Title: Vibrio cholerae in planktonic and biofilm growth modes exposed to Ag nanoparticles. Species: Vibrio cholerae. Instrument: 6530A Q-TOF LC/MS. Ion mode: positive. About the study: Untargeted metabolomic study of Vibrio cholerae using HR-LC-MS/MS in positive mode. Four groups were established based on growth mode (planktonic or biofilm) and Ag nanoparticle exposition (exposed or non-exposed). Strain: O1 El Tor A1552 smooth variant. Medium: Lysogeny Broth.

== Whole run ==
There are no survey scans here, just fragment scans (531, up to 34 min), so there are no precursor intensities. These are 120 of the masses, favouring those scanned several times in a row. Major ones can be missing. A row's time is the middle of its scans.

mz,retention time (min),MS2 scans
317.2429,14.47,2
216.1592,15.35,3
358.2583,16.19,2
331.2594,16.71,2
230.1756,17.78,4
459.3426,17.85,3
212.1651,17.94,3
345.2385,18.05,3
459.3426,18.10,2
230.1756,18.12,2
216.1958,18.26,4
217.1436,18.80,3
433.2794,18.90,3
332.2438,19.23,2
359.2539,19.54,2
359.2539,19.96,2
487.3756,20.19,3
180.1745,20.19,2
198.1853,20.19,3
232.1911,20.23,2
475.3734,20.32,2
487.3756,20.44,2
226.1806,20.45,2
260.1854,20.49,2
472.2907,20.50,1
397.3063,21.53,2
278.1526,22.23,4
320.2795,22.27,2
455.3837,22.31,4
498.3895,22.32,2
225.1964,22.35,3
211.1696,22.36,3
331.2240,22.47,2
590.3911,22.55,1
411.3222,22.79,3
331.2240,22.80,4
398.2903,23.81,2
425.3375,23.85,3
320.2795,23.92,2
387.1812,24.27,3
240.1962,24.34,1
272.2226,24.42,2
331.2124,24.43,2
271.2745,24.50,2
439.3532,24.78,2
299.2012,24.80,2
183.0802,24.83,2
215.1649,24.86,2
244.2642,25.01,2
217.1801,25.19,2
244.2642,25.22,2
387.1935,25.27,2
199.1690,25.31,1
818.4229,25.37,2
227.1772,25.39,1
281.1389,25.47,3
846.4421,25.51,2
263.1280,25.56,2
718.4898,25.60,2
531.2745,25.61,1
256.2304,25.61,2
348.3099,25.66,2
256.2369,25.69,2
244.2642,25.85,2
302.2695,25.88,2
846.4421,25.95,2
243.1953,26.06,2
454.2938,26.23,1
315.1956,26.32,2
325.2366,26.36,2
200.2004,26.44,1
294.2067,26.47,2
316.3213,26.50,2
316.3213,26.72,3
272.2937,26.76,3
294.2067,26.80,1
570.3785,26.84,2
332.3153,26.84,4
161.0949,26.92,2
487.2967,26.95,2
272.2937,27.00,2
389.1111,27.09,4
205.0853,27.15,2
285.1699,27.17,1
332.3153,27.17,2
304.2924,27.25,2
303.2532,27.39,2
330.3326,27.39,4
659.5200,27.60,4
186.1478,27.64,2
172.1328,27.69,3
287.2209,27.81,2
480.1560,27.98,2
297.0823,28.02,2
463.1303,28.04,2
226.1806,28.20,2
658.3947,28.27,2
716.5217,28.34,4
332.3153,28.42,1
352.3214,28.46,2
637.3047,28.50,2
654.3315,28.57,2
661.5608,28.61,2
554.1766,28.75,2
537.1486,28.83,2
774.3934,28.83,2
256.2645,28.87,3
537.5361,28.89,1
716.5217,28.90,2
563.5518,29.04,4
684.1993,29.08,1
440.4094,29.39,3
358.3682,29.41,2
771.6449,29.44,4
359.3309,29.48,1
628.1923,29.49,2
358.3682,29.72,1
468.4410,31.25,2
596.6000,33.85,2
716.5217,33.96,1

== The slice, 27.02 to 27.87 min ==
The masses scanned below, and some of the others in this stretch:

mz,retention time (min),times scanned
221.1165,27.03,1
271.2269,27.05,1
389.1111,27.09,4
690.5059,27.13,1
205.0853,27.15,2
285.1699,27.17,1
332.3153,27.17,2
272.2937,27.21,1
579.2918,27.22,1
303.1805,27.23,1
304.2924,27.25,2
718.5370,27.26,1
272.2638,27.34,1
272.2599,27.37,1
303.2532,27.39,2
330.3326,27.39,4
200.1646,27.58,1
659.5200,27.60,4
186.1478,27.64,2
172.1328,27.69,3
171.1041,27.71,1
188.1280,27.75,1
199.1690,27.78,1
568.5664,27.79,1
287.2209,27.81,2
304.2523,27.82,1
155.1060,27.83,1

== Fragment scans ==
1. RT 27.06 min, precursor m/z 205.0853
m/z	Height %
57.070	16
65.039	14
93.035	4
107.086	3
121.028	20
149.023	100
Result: Tentatively Monobutyl phthalate, CCCCOC(=O)c1ccccc1C(=O)O (C12H14O4, [M+H-H2O]+). (p = 0.69). Class: Benzene and substituted derivatives.
Structure candidates for C12H14O4 [M+H-H2O]+, most likely first:
- Monobutyl phthalate, CCCCOC(=O)c1ccccc1C(=O)O, p=69%
- other, p=31%
Peak formulas, by exact mass:
- 149.023 C8H5O3+ (loss of C4H8)
- 121.028 C7H5O2+ (loss of C5H8O)
- 65.039 C5H5+ (loss of C7H8O3)
- 57.070 C4H9+ (loss of C8H4O3)

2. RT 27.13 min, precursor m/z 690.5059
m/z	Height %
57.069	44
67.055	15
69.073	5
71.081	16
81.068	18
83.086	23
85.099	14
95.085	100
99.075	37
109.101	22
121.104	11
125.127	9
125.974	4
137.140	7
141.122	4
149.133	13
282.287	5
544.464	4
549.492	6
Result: Tentative composition C37H73NO8P+. (p = 0.79). Class: Glycerophospholipids.
Peak formulas, by exact mass:
- 149.133 C11H17+
- 109.101 C8H13+
- 95.085 C7H11+
- 83.086 C6H11+
- 67.055 C5H7+
- 57.069 C4H9+

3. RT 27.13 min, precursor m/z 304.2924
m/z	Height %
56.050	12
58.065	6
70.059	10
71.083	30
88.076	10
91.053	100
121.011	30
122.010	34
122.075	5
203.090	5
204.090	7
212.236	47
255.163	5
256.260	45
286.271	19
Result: Fragments with one fitting formula: 88.076 C4H10NO+, 58.065 C3H8N+, 56.050 C3H6N+.

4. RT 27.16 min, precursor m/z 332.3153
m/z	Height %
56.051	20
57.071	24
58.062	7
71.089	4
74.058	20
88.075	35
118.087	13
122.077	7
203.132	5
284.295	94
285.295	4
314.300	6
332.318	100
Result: Ion formula C19H42NO3+; adduct and structure open. This scan alone may not settle the call. (p = 0.91).
Peak formulas, by exact mass:
- 332.318 C19H42NO3+ (precursor)
- 284.295 C18H38NO+ (loss of CH4O2)
- 118.087 C5H12NO2+
- 88.075 C4H10NO+
- 57.071 C4H9+

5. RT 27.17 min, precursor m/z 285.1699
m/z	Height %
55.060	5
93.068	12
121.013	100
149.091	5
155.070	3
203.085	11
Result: Formula candidates: C15H25O5+, score 0.24.

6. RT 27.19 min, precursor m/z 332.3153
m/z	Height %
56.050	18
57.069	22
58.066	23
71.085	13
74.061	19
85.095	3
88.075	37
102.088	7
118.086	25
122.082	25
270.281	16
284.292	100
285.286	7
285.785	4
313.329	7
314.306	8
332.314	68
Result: Ion formula C19H42NO3+; adduct and structure open. (p = 0.97). Class: Organonitrogen compounds.
Structure candidates for C19H42NO3 [M]+, most likely first:
- CCCCCCCCCCCCCCC[N+](O)(CCO)CCO (in silico), p=14%
- other, p=86%
Peak formulas, by exact mass:
- 332.314 C19H42NO3+ (precursor)
- 314.306 C19H40NO2+ (loss of H2O)
- 270.281 C17H36NO+ (loss of C2H6O2)
- 122.082 C4H12NO3+
- 118.086 C5H12NO2+
- 88.075 C4H10NO+
- 74.061 C3H8NO+
- 71.085 C5H11+
- 58.066 C3H8N+
- 57.069 C4H9+
- 56.050 C3H6N+

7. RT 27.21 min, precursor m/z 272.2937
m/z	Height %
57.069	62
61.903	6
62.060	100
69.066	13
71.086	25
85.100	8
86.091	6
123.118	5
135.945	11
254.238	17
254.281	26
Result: Neutral losses: H2O to 254.281. Formula candidates: C17H38NO+, score 0.83. The first would be C17H37NO as [M+H]+. Under C17H38NO+: peaks explained: 71.086 C5H11+, 62.060 C2H8NO+, 57.069 C4H9+.

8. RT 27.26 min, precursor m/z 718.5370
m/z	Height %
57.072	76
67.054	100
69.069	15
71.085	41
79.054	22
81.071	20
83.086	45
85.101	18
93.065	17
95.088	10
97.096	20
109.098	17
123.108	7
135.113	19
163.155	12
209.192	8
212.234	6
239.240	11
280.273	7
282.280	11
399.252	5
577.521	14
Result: Fragments with one fitting formula: 163.155 C6H19N4O+, 85.101 C6H13+, 83.086 C6H11+, 79.054 C6H7+, 71.085 C5H11+, 69.069 C5H9+.

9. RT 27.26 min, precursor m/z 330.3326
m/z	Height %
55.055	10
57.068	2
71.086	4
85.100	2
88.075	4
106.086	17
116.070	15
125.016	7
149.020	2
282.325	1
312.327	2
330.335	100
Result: Fragments with one fitting formula: 116.070 C5H10NO2+, 106.086 C4H12NO2+, 88.075 C4H10NO+, 71.086 C5H11+, 55.055 C4H7+.

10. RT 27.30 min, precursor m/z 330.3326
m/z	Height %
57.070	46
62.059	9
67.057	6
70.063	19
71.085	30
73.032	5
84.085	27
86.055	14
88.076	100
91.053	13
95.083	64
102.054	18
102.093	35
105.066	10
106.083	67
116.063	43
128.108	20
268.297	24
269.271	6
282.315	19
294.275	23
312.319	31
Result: Fragments with one fitting formula: 128.108 C7H14NO+, 102.054 C4H8NO2+, 88.076 C4H10NO+, 71.085 C5H11+, 62.059 C2H8NO+, 57.070 C4H9+.

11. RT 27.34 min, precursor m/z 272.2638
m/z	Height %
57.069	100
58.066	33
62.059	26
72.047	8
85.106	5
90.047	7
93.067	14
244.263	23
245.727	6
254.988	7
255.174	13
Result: Fragments with one fitting formula: 62.059 C2H8NO+, 58.066 C3H8N+, 57.069 C4H9+.

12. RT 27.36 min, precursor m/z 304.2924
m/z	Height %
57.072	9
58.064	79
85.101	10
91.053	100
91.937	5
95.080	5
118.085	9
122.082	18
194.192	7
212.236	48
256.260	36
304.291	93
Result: Fragments with one fitting formula: 118.085 C5H12NO2+, 85.101 C6H13+, 58.064 C3H8N+.

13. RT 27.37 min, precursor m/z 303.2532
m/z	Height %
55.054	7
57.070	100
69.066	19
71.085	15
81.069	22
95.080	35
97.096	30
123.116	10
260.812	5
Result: Ion C17H35O4+, likely [M+H]+ of C17H34O4; structure open. This scan alone may not settle the call. (p = 0.83).
Peak formulas, by exact mass:
- 123.116 C9H15+
- 81.069 C6H9+
- 71.085 C5H11+
- 57.070 C4H9+
- 55.054 C4H7+

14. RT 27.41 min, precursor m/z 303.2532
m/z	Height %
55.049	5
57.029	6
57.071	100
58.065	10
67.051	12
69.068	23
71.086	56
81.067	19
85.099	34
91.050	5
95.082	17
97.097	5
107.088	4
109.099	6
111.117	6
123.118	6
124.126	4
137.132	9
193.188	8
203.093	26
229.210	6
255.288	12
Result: Tentatively the lipid MG 14:0 (C17H34O4, [M+H]+). This scan alone may not settle the call. (p = 0.52).
Peak formulas, by exact mass:
- 137.132 C10H17+
- 123.118 C9H15+
- 111.117 C8H15+ (loss of C9H20O4)
- 71.086 C5H11+
- 57.071 C4H9+

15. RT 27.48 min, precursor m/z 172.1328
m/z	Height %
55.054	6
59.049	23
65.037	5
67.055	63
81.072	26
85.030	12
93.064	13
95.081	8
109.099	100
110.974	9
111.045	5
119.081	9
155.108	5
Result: Tentative composition C9H18NO2+. This ion alone may not settle the call. Some main peaks are unassigned, so the spectrum may be mixed.

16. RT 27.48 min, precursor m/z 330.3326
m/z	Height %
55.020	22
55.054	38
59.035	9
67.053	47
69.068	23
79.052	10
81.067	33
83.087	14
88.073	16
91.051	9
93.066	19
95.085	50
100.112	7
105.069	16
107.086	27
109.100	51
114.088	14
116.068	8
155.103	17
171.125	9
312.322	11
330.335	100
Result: Neutral losses: H2O to 312.322. Fragments with one fitting formula: 107.086 C8H11+, 100.112 C6H14N+, 95.085 C7H11+, 83.087 C6H11+, 55.054 C4H7+.

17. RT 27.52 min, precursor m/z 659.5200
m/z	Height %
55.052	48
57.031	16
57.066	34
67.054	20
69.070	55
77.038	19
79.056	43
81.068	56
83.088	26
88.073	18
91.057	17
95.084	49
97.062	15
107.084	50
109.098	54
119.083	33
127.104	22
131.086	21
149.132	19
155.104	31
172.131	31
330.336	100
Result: Fragments with one fitting formula: 131.086 C10H11+, 77.038 C6H5+, 69.070 C5H9+, 67.054 C5H7+.

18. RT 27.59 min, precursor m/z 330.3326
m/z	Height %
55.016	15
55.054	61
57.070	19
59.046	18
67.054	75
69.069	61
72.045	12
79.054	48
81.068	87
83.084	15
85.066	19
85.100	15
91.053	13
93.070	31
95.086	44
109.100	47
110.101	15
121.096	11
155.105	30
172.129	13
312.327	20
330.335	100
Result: Fragments with one fitting formula: 121.096 C4H13N2O2+, 95.086 C7H11+, 93.070 C7H9+, 85.100 C6H13+, 79.054 C6H7+, 72.045 C3H6NO+, 69.069 C5H9+, 57.070 C4H9+, 55.054 C4H7+.

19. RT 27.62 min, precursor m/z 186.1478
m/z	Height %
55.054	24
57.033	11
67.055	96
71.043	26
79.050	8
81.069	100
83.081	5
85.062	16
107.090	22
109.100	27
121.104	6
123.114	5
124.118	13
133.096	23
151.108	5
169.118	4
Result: Ion formula C10H20NO2+; adduct and structure open. This scan alone may not settle the call. (p = 0.92).
Peak formulas, by exact mass:
- 109.100 C8H13+ (loss of C2H7NO2)
- 81.069 C6H9+ (loss of C4H11NO2)
- 67.055 C5H7+ (loss of C5H13NO2)
- 57.033 C3H5O+ (loss of C7H15NO)
- 55.054 C4H7+ (loss of C6H13NO2)

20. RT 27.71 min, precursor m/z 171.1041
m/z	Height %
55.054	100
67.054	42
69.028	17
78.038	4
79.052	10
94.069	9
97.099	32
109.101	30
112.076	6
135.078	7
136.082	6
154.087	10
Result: Unknown.

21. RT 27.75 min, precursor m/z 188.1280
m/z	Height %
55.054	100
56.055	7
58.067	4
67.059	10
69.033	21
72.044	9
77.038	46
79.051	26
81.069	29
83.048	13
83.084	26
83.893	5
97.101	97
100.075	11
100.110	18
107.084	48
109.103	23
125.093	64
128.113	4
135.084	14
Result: Ion C9H18NO3+, likely [M+H]+ of C9H17NO3; structure open. (p = 0.89).
Peak formulas, by exact mass:
- 100.075 C5H10NO+ (loss of C4H8O2)
- 97.101 C7H13+ (loss of C2H5NO3)
- 83.084 C6H11+ (loss of C3H7NO3)
- 83.048 C5H7O+ (loss of C4H11NO2)
- 81.069 C6H9+ (loss of C3H9NO3)
- 77.038 C6H5+
- 72.044 C3H6NO+ (loss of C6H12O2)
- 69.033 C4H5O+ (loss of C5H13NO2)
- 55.054 C4H7+ (loss of C5H11NO3)

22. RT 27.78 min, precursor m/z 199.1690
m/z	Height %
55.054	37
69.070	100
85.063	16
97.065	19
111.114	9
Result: Ion C12H23O2+, likely [M+H]+ of C12H22O2; structure open. (p = 0.85).
Structure candidates for C12H22O2 [M+H]+, most likely first:
- 5-Dodecanolide, CCCCCCCC1CCCC(=O)O1, p=30%
- hexyl hex-5-enoate, C=CCCCC(=O)OCCCCCC, p=5%
- 1-Octen-3-yl butyrate, C=CC(CCCCC)OC(=O)CCC, p=4%
- other, p=61%
Peak formulas, by exact mass:
- 97.065 C6H9O+ (loss of C6H14O)
- 69.070 C5H9+ (loss of C7H14O2)
- 55.054 C4H7+ (loss of C8H16O2)

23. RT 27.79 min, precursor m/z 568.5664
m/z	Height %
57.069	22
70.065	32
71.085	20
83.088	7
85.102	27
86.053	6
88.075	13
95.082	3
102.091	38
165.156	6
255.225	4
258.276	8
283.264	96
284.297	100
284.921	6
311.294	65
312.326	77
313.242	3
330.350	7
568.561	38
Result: Ion formula C36H74NO3+; adduct and structure open. (p = 0.99). Class: Fatty Acyls.
Peak formulas, by exact mass:
- 568.561 C36H74NO3+ (precursor)
- 312.326 C20H42NO+
- 311.294 C20H39O2+
- 283.264 C18H35O2+
- 85.102 C6H13+
- 71.085 C5H11+
- 57.069 C4H9+

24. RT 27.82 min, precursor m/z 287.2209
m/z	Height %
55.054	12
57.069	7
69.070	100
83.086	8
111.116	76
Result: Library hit: 2,2,4-Trimethyl-1,3-pentadienol diisobutyrate; C16H30O4; [M+H]+; CC(C)C(=O)OCC(C)(C)C(OC(=O)C(C)C)C(C)C. Belongs to Carboxylic acids and derivatives.
Peak formulas, by exact mass:
- 111.116 C8H15+ (loss of C8H16O4)
- 83.086 C6H11+
- 69.070 C5H9+
- 55.054 C4H7+

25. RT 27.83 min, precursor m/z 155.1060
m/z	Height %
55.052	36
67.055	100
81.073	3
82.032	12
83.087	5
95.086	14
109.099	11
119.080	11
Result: Fragments with one fitting formula: 95.086 C7H11+, 67.055 C5H7+.

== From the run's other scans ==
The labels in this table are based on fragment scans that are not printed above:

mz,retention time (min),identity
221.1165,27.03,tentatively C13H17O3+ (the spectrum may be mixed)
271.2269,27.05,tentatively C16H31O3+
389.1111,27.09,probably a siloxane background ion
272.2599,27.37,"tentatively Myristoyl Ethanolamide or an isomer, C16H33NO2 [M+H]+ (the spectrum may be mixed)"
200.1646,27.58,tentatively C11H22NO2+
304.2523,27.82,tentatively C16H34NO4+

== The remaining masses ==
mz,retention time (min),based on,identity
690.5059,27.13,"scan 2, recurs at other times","tentatively C37H73NO8P+ (perhaps background, or a peak's tail)"
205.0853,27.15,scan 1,"tentatively Monobutyl phthalate, C12H14O4 [M+H-H2O]+, usually a lab contaminant"
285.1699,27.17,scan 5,unknown
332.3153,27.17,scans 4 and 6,probably C19H42NO3+
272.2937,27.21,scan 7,unknown
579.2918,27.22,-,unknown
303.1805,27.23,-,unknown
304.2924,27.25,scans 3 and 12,unknown
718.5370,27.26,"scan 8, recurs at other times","unknown (perhaps background, or a peak's tail)"
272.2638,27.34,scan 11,unknown
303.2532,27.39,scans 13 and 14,"tentatively MG 14:0, C17H34O4 [M+H]+"
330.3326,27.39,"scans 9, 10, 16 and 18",unknown
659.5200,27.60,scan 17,unknown
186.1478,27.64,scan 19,probably C10H20NO2+
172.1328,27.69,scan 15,tentatively C9H18NO2+ (the spectrum may be mixed)
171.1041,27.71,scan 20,unknown
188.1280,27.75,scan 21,probably C9H17NO3 [M+H]+
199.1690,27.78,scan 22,probably C12H22O2 [M+H]+
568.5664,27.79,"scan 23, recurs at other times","C36H74NO3+ (perhaps background, or a peak's tail)"
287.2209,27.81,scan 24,"putatively 2,2,4-Trimethyl-1,3-pentadienol diisobutyrate, C16H30O4 [M+H]+, usually a lab contaminant"
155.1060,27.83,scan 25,unknown